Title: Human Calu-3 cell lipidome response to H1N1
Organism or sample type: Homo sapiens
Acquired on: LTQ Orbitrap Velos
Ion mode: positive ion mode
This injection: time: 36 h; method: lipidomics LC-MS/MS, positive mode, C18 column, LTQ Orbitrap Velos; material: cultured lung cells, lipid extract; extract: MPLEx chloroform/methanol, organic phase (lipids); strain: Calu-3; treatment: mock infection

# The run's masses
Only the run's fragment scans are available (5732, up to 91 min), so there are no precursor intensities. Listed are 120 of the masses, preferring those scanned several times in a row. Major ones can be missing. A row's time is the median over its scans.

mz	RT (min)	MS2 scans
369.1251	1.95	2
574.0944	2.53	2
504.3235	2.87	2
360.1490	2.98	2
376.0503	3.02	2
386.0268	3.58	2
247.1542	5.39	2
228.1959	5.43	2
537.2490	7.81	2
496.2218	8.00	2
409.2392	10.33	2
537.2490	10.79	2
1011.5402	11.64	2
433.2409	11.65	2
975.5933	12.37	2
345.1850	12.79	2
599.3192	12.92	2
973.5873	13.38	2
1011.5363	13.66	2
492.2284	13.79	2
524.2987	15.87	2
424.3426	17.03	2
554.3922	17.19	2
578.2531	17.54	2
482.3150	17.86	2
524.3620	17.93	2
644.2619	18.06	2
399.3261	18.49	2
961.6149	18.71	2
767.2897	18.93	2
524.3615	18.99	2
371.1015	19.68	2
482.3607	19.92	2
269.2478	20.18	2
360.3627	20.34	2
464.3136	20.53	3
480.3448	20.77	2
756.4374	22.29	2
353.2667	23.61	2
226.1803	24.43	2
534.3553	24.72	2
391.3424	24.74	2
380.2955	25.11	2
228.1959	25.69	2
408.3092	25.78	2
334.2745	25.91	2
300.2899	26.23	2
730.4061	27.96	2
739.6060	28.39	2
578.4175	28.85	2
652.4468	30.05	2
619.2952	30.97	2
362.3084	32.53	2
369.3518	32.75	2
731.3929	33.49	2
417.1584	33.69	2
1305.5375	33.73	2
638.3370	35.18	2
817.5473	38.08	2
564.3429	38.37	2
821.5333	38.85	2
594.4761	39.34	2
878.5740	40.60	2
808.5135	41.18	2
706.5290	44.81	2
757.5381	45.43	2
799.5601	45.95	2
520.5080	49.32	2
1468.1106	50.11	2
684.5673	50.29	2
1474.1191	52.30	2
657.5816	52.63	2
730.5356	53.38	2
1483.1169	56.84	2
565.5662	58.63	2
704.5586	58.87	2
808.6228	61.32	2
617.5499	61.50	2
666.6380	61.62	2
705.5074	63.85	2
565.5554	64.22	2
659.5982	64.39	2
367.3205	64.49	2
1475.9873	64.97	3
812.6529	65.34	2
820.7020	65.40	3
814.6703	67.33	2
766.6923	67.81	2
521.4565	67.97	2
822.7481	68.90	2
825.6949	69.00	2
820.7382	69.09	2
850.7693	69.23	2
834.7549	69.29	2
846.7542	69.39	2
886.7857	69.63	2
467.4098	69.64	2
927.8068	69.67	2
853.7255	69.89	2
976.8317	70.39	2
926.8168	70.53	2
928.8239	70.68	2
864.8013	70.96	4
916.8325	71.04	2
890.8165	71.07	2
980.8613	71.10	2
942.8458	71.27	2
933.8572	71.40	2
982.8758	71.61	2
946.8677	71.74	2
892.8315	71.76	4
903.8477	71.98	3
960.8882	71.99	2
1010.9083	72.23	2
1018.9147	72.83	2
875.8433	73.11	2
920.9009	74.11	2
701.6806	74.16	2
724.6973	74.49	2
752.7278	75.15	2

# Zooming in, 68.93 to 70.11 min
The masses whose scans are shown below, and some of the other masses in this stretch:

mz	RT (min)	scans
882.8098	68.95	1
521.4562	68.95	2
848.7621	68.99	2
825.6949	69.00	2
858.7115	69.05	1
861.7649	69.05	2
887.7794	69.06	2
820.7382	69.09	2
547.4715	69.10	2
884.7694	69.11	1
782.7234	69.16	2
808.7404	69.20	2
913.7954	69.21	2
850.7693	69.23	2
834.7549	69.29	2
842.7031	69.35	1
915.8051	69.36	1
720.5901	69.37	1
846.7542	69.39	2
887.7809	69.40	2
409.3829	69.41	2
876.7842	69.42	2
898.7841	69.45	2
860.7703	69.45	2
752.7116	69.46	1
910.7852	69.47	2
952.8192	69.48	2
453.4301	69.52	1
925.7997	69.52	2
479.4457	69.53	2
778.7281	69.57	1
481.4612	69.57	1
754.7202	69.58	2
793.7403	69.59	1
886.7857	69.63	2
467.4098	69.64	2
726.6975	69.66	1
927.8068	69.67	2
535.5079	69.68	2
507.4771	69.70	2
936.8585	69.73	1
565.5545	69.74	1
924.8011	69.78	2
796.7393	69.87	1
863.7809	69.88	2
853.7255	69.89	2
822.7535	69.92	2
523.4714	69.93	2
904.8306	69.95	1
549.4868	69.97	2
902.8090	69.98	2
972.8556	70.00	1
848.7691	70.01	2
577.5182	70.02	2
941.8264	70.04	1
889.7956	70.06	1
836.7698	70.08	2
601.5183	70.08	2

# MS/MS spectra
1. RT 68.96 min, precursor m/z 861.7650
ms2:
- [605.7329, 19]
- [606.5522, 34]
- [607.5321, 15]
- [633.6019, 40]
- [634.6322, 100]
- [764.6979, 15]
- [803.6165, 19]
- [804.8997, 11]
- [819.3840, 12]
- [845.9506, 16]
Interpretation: Best ion formula, uncertain: C53H101N2O6+. This ion alone may not settle the call.

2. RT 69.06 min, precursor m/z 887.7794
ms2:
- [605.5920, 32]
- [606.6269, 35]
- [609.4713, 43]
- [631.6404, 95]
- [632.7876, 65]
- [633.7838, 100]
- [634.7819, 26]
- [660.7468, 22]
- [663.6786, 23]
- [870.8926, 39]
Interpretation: Best ion formula, uncertain: C55H103N2O6+. This ion alone may not settle the call.

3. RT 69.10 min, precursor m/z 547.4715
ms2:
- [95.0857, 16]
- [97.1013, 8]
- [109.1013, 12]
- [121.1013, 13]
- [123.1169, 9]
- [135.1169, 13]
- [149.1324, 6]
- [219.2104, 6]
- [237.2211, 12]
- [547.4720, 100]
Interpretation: Ion formula C35H63O4+; adduct and structure open. Class: Glycerolipids.
Fragment ions:
m/z 547.4720 C35H63O4+ (precursor)
m/z 237.2211 C16H29O+
m/z 219.2104 C16H27+
m/z 149.1324 C11H17+
m/z 135.1169 C10H15+
m/z 123.1169 C9H15+
m/z 121.1013 C9H13+
m/z 109.1013 C8H13+
m/z 97.1013 C7H13+
m/z 95.0857 C7H11+

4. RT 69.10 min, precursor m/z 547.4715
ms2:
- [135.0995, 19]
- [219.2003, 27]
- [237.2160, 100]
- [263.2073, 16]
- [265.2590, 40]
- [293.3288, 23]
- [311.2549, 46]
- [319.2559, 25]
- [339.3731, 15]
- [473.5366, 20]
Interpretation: Best ion formula, uncertain: C35H63O4+.

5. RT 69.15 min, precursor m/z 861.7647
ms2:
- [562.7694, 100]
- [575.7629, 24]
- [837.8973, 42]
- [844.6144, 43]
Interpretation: Best ion formula, uncertain: C53H101N2O6+. This ion alone may not settle the call.

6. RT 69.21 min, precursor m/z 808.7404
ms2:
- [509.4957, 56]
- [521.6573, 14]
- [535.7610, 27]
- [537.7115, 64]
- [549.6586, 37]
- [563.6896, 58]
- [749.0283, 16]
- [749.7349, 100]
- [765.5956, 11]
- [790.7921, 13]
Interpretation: Best ion formula, uncertain: C50H98NO6+.

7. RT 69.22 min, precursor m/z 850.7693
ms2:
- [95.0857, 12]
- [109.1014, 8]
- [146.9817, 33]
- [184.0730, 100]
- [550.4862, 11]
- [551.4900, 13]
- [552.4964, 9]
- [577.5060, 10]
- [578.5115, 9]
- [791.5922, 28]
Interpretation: Small ions: 109.1014 C8H13+, 95.0857 C7H11+.

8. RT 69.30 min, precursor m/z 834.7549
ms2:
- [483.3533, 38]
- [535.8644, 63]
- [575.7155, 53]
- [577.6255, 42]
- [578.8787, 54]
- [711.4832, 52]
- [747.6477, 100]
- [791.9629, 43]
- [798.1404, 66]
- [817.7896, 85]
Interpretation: Best ion formula, uncertain: C52H100NO6+.

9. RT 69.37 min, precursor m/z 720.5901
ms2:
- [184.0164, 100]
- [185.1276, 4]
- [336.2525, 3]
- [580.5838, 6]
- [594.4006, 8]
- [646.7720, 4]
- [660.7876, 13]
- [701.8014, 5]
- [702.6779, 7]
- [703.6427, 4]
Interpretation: Best ion formula, uncertain: C40H83NO7P+.
Fragment ions:
m/z 184.0164 C7H7NO3P+

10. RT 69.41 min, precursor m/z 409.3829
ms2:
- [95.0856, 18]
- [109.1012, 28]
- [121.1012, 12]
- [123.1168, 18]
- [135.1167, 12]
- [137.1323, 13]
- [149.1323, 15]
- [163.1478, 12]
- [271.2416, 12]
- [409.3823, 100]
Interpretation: Ion formula C30H49+; adduct and structure open.
Fragment ions:
m/z 409.3823 C30H49+ (precursor)
m/z 271.2416 C20H31+ loss of C10H18
m/z 163.1478 C12H19+
m/z 149.1323 C11H17+
m/z 137.1323 C10H17+
m/z 135.1167 C10H15+
m/z 123.1168 C9H15+
m/z 121.1012 C9H13+
m/z 109.1012 C8H13+
m/z 95.0856 C7H11+

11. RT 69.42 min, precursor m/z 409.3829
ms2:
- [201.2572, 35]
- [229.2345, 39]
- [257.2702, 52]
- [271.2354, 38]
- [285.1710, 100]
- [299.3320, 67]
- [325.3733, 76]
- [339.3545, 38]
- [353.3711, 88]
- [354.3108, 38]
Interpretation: Ion formula C30H49+; adduct and structure open. A better scan would help confirm this. Some main peaks are unassigned, so the spectrum may be mixed.

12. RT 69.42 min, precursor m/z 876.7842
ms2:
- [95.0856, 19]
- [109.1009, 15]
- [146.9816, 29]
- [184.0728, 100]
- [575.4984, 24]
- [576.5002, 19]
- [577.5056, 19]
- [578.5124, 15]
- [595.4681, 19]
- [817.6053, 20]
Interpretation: Small ions: 109.1009 C8H13+, 95.0856 C7H11+.

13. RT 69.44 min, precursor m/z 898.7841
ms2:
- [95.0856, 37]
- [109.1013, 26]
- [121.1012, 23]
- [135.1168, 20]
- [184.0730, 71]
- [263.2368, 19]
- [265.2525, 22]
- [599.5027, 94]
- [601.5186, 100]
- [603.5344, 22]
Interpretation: Lipid: TG 54:5 (C57H100O6, [M+NH4]+). Sum composition; the individual chains are not resolved.
Fragment ions:
m/z 603.5344 C39H71O4+
m/z 601.5186 C39H69O4+
m/z 599.5027 C39H67O4+
m/z 265.2525 C18H33O+
m/z 263.2368 C18H31O+
m/z 135.1168 C10H15+
m/z 121.1012 C9H13+
m/z 109.1013 C8H13+
m/z 95.0856 C7H11+

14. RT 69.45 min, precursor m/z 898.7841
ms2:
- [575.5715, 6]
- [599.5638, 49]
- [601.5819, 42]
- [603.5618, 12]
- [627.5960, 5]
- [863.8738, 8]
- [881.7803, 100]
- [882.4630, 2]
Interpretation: Best ion formula, uncertain: C57H104NO6+.
Fragment ions:
m/z 881.7803 C57H103NO5+•
m/z 601.5819 C40H75NO2+•
m/z 599.5638 C40H73NO2+•

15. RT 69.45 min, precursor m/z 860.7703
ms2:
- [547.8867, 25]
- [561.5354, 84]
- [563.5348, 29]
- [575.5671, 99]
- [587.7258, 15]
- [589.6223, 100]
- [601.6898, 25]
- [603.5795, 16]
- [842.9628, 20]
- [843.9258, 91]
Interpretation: Best ion formula, uncertain: C54H102NO6+.

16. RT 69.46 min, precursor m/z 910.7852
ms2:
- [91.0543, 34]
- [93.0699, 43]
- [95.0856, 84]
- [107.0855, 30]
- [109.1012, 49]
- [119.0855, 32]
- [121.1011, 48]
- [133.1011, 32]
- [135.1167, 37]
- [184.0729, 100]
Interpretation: Level 4: C58H100O6 | [M+NH4]+.
Fragment ions:
m/z 135.1167 C10H15+
m/z 133.1011 C10H13+
m/z 121.1011 C9H13+
m/z 119.0855 C9H11+
m/z 109.1012 C8H13+
m/z 107.0855 C8H11+
m/z 95.0856 C7H11+
m/z 93.0699 C7H9+
m/z 91.0543 C7H7+

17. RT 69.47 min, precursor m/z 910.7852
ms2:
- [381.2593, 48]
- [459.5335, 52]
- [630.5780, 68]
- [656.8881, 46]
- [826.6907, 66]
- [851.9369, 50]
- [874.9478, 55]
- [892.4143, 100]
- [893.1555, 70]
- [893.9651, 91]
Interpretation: Best ion formula, uncertain: C58H104NO6+.

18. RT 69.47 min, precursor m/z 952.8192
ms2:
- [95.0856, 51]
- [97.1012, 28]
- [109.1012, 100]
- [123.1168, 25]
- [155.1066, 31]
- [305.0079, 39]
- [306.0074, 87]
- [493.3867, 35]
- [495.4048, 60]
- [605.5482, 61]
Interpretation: Small ions: 155.1066 C9H15O2+, 123.1168 C9H15+, 109.1012 C8H13+, 97.1012 C7H13+, 95.0856 C7H11+.

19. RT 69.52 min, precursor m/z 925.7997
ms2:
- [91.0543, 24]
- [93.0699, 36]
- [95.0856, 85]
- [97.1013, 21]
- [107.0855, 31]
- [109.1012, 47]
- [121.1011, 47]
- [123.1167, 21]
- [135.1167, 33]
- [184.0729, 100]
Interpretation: Small ions: 135.1167 C10H15+, 123.1167 C9H15+, 121.1011 C9H13+, 109.1012 C8H13+, 107.0855 C8H11+, 97.1013 C7H13+, 95.0856 C7H11+, 93.0699 C7H9+, 91.0543 C7H7+.

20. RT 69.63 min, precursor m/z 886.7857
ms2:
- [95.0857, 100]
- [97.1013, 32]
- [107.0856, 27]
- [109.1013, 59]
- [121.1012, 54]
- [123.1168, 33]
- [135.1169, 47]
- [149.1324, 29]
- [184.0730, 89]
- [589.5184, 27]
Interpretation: triacylglycerol; TG 53:4; C56H100O6; [M+NH4]+. Only the total of carbons and double bonds is known.
Fragment ions:
m/z 589.5184 C38H69O4+
m/z 149.1324 C11H17+
m/z 135.1169 C10H15+
m/z 123.1168 C9H15+
m/z 121.1012 C9H13+
m/z 109.1013 C8H13+
m/z 107.0856 C8H11+
m/z 97.1013 C7H13+
m/z 95.0857 C7H11+

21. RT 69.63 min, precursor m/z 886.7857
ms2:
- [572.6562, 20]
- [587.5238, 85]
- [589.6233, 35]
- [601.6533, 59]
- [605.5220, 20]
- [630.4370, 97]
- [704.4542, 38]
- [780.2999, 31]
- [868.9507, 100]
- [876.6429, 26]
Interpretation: Best ion formula, uncertain: C56H104NO6+.

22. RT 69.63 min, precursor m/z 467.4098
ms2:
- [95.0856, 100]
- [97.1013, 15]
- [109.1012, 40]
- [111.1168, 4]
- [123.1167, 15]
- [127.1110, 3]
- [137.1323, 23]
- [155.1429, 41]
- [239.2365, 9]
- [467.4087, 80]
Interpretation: Best ion formula, uncertain: C29H55O4+.
Fragment ions:
m/z 467.4087 C29H55O4+ (precursor)
m/z 239.2365 C16H31O+
m/z 155.1429 C10H19O+
m/z 137.1323 C10H17+
m/z 123.1167 C9H15+
m/z 111.1168 C8H15+
m/z 109.1012 C8H13+
m/z 97.1013 C7H13+
m/z 95.0856 C7H11+

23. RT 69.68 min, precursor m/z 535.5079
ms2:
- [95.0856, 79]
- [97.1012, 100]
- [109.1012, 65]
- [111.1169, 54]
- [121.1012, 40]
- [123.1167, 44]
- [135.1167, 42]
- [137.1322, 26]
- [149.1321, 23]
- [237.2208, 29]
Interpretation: Best ion formula, uncertain: C35H67O3+.
Fragment ions:
m/z 237.2208 C16H29O+
m/z 149.1321 C11H17+
m/z 137.1322 C10H17+
m/z 135.1167 C10H15+
m/z 123.1167 C9H15+
m/z 121.1012 C9H13+
m/z 111.1169 C8H15+
m/z 109.1012 C8H13+
m/z 97.1012 C7H13+
m/z 95.0856 C7H11+

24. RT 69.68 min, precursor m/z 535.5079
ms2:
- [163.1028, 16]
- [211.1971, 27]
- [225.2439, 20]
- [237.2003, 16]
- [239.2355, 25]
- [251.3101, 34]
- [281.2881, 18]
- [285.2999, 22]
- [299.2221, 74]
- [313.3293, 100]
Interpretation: No annotation.

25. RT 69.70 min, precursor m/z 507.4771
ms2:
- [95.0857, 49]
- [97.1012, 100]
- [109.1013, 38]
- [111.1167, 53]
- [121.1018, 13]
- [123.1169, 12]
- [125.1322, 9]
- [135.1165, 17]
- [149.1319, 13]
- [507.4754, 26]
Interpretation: Tentative formulas, best first: C33H63O3+ 0.83. Top candidate: [M+H]+ of C33H62O3. If C33H63O3+: peaks explained: 149.1319 C11H17+, 135.1165 C10H15+, 125.1322 C9H17+, 123.1169 C9H15+, 121.1018 C9H13+, 111.1167 C8H15+, 109.1013 C8H13+, 97.1012 C7H13+, 95.0857 C7H11+.

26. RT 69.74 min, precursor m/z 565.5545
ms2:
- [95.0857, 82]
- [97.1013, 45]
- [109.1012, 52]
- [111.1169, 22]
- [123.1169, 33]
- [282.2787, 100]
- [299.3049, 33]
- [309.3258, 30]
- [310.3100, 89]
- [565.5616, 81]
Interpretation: Small ions: 123.1169 C9H15+, 111.1169 C8H15+, 109.1012 C8H13+, 97.1013 C7H13+, 95.0857 C7H11+.

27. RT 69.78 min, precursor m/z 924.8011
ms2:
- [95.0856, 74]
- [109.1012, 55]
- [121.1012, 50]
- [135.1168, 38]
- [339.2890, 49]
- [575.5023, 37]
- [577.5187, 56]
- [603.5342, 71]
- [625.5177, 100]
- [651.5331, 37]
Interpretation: triacylglycerol; TG 56:6; C59H102O6; [M+NH4]+. Sum composition; the individual chains are not resolved.
Fragment ions:
m/z 651.5331 C43H71O4+
m/z 625.5177 C41H69O4+
m/z 603.5342 C39H71O4+
m/z 577.5187 C37H69O4+
m/z 575.5023 C37H67O4+
m/z 339.2890 C21H39O3+
m/z 135.1168 C10H15+
m/z 121.1012 C9H13+
m/z 109.1012 C8H13+
m/z 95.0856 C7H11+

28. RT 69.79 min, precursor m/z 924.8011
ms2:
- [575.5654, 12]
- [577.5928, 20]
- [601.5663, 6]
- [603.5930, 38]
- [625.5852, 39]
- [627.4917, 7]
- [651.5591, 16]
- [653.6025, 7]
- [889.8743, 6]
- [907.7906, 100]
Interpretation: Best ion formula, uncertain: C59H106NO6+.

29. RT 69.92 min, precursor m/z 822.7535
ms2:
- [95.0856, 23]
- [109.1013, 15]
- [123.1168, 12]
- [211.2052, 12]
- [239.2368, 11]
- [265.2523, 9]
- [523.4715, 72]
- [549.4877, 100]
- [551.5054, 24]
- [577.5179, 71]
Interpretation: [M+NH4]+ of TG 48:1, C51H96O6 (rule-based lipid annotation).
Fragment ions:
m/z 577.5179 C37H69O4+
m/z 551.5054 C35H67O4+
m/z 549.4877 C35H65O4+
m/z 523.4715 C33H63O4+
m/z 265.2523 C18H33O+
m/z 239.2368 C16H31O+
m/z 211.2052 C14H27O+
m/z 123.1168 C9H15+
m/z 109.1013 C8H13+
m/z 95.0856 C7H11+

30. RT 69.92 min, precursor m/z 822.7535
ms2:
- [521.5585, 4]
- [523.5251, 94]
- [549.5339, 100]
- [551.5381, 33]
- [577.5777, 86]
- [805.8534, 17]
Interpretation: Best ion formula, uncertain: C51H100NO6+. A better scan would help confirm this.

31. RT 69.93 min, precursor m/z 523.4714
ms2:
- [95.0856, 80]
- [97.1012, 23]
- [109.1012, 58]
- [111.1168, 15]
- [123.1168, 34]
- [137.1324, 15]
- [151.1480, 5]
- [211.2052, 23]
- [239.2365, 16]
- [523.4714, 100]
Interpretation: Ion formula C33H63O4+; adduct and structure open. Class: Glycerolipids.
Fragment ions:
m/z 523.4714 C33H63O4+ (precursor)
m/z 239.2365 C16H31O+
m/z 211.2052 C14H27O+
m/z 151.1480 C11H19+
m/z 137.1324 C10H17+
m/z 123.1168 C9H15+
m/z 111.1168 C8H15+
m/z 109.1012 C8H13+
m/z 97.1012 C7H13+
m/z 95.0856 C7H11+

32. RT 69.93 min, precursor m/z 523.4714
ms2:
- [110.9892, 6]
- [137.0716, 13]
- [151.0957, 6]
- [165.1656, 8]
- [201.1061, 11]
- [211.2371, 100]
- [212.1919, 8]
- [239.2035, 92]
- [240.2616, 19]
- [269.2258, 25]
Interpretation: Ion formula C33H63O4+; adduct and structure open. A better scan would help confirm this.

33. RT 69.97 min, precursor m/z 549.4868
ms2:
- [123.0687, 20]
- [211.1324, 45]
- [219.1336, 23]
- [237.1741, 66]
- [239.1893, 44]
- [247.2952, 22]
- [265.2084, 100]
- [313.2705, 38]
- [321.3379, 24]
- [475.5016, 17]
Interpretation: Ion formula C35H65O4+; adduct and structure open. A better scan would help confirm this.

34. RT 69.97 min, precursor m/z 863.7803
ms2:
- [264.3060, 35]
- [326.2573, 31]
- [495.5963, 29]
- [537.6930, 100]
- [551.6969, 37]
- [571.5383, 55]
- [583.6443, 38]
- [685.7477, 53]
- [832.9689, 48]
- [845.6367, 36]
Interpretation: Best ion formula, uncertain: C53H103N2O6+. This ion alone may not settle the call.

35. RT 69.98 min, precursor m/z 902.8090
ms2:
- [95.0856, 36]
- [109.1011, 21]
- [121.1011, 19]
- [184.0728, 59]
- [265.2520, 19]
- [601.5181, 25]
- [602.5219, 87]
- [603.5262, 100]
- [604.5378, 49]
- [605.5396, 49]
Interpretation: Small ions: 121.1011 C9H13+, 109.1011 C8H13+, 95.0856 C7H11+.

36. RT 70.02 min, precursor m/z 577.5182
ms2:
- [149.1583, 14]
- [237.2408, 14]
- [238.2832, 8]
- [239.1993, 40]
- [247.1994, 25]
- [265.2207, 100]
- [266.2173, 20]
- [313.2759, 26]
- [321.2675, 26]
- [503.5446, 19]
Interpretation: Best ion formula, uncertain: C37H69O4+.

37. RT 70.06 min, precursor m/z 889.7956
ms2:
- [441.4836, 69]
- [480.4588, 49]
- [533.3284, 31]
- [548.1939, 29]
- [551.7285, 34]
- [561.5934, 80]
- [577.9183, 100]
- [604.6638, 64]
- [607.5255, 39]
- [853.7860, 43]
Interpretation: Best ion formula, uncertain: C55H105N2O6+. This ion alone may not settle the call.

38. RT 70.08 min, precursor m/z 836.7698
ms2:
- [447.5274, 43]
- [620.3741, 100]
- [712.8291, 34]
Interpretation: Best ion formula, uncertain: C52H102NO6+.

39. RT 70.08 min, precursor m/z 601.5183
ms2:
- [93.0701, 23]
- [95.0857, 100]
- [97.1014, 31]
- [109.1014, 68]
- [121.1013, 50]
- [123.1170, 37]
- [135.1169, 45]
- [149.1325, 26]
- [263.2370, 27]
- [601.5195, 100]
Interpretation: Ion C39H69O4+, likely [M+H-H2O]+ of C39H70O5; structure open.
Fragment ions:
m/z 601.5195 C39H69O4+ (precursor)
m/z 263.2370 C18H31O+
m/z 149.1325 C11H17+
m/z 135.1169 C10H15+
m/z 123.1170 C9H15+
m/z 121.1013 C9H13+
m/z 109.1014 C8H13+
m/z 97.1014 C7H13+
m/z 95.0857 C7H11+
m/z 93.0701 C7H9+

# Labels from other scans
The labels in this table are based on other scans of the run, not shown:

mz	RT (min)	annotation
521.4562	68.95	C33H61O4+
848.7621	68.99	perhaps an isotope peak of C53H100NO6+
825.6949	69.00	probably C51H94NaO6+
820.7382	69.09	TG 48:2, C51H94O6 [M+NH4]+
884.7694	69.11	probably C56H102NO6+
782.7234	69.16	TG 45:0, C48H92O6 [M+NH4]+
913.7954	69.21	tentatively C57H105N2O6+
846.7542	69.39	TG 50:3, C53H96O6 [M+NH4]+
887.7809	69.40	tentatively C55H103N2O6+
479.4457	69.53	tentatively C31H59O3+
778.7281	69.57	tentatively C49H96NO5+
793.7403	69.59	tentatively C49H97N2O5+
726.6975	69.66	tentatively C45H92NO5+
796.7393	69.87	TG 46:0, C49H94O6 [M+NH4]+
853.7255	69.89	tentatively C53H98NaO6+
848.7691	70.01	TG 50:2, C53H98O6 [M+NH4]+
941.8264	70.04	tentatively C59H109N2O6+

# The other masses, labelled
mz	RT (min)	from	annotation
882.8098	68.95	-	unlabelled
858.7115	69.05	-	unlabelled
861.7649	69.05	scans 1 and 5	tentatively C53H101N2O6+
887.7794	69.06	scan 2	tentatively C55H103N2O6+
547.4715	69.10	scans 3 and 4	C35H63O4+
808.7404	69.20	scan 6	tentatively C50H98NO6+
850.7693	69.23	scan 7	unlabelled
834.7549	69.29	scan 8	tentatively C52H100NO6+
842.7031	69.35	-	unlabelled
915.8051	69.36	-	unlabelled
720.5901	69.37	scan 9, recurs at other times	tentatively C40H83NO7P+ (perhaps background, or a peak's tail)
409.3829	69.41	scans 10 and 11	C30H49+
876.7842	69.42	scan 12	unlabelled
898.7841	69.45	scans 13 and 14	TG 54:5, C57H100O6 [M+NH4]+
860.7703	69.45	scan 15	tentatively C54H102NO6+
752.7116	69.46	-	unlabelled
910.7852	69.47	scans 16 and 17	probably C58H100O6 [M+NH4]+
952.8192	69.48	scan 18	unlabelled
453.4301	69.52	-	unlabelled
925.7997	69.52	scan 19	unlabelled
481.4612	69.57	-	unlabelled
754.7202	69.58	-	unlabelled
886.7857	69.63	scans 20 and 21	TG 53:4, C56H100O6 [M+NH4]+
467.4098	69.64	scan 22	tentatively C29H55O4+
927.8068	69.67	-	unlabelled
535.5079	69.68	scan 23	tentatively C35H67O3+
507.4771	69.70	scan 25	unlabelled
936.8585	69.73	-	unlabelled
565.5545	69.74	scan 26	unlabelled
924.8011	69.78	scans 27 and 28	TG 56:6, C59H102O6 [M+NH4]+
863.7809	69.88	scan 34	tentatively C53H103N2O6+
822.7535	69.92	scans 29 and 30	TG 48:1, C51H96O6 [M+NH4]+
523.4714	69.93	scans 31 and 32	C33H63O4+
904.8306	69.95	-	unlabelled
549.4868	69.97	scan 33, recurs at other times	probably C35H65O4+ (perhaps background, or a peak's tail)
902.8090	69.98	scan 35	unlabelled
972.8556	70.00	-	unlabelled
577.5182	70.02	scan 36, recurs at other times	tentatively C37H69O4+ (perhaps background, or a peak's tail)
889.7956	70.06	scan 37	tentatively C55H105N2O6+
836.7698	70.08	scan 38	tentatively C52H102NO6+
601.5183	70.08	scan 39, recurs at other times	probably C39H70O5 [M+H-H2O]+ (perhaps background, or a peak's tail)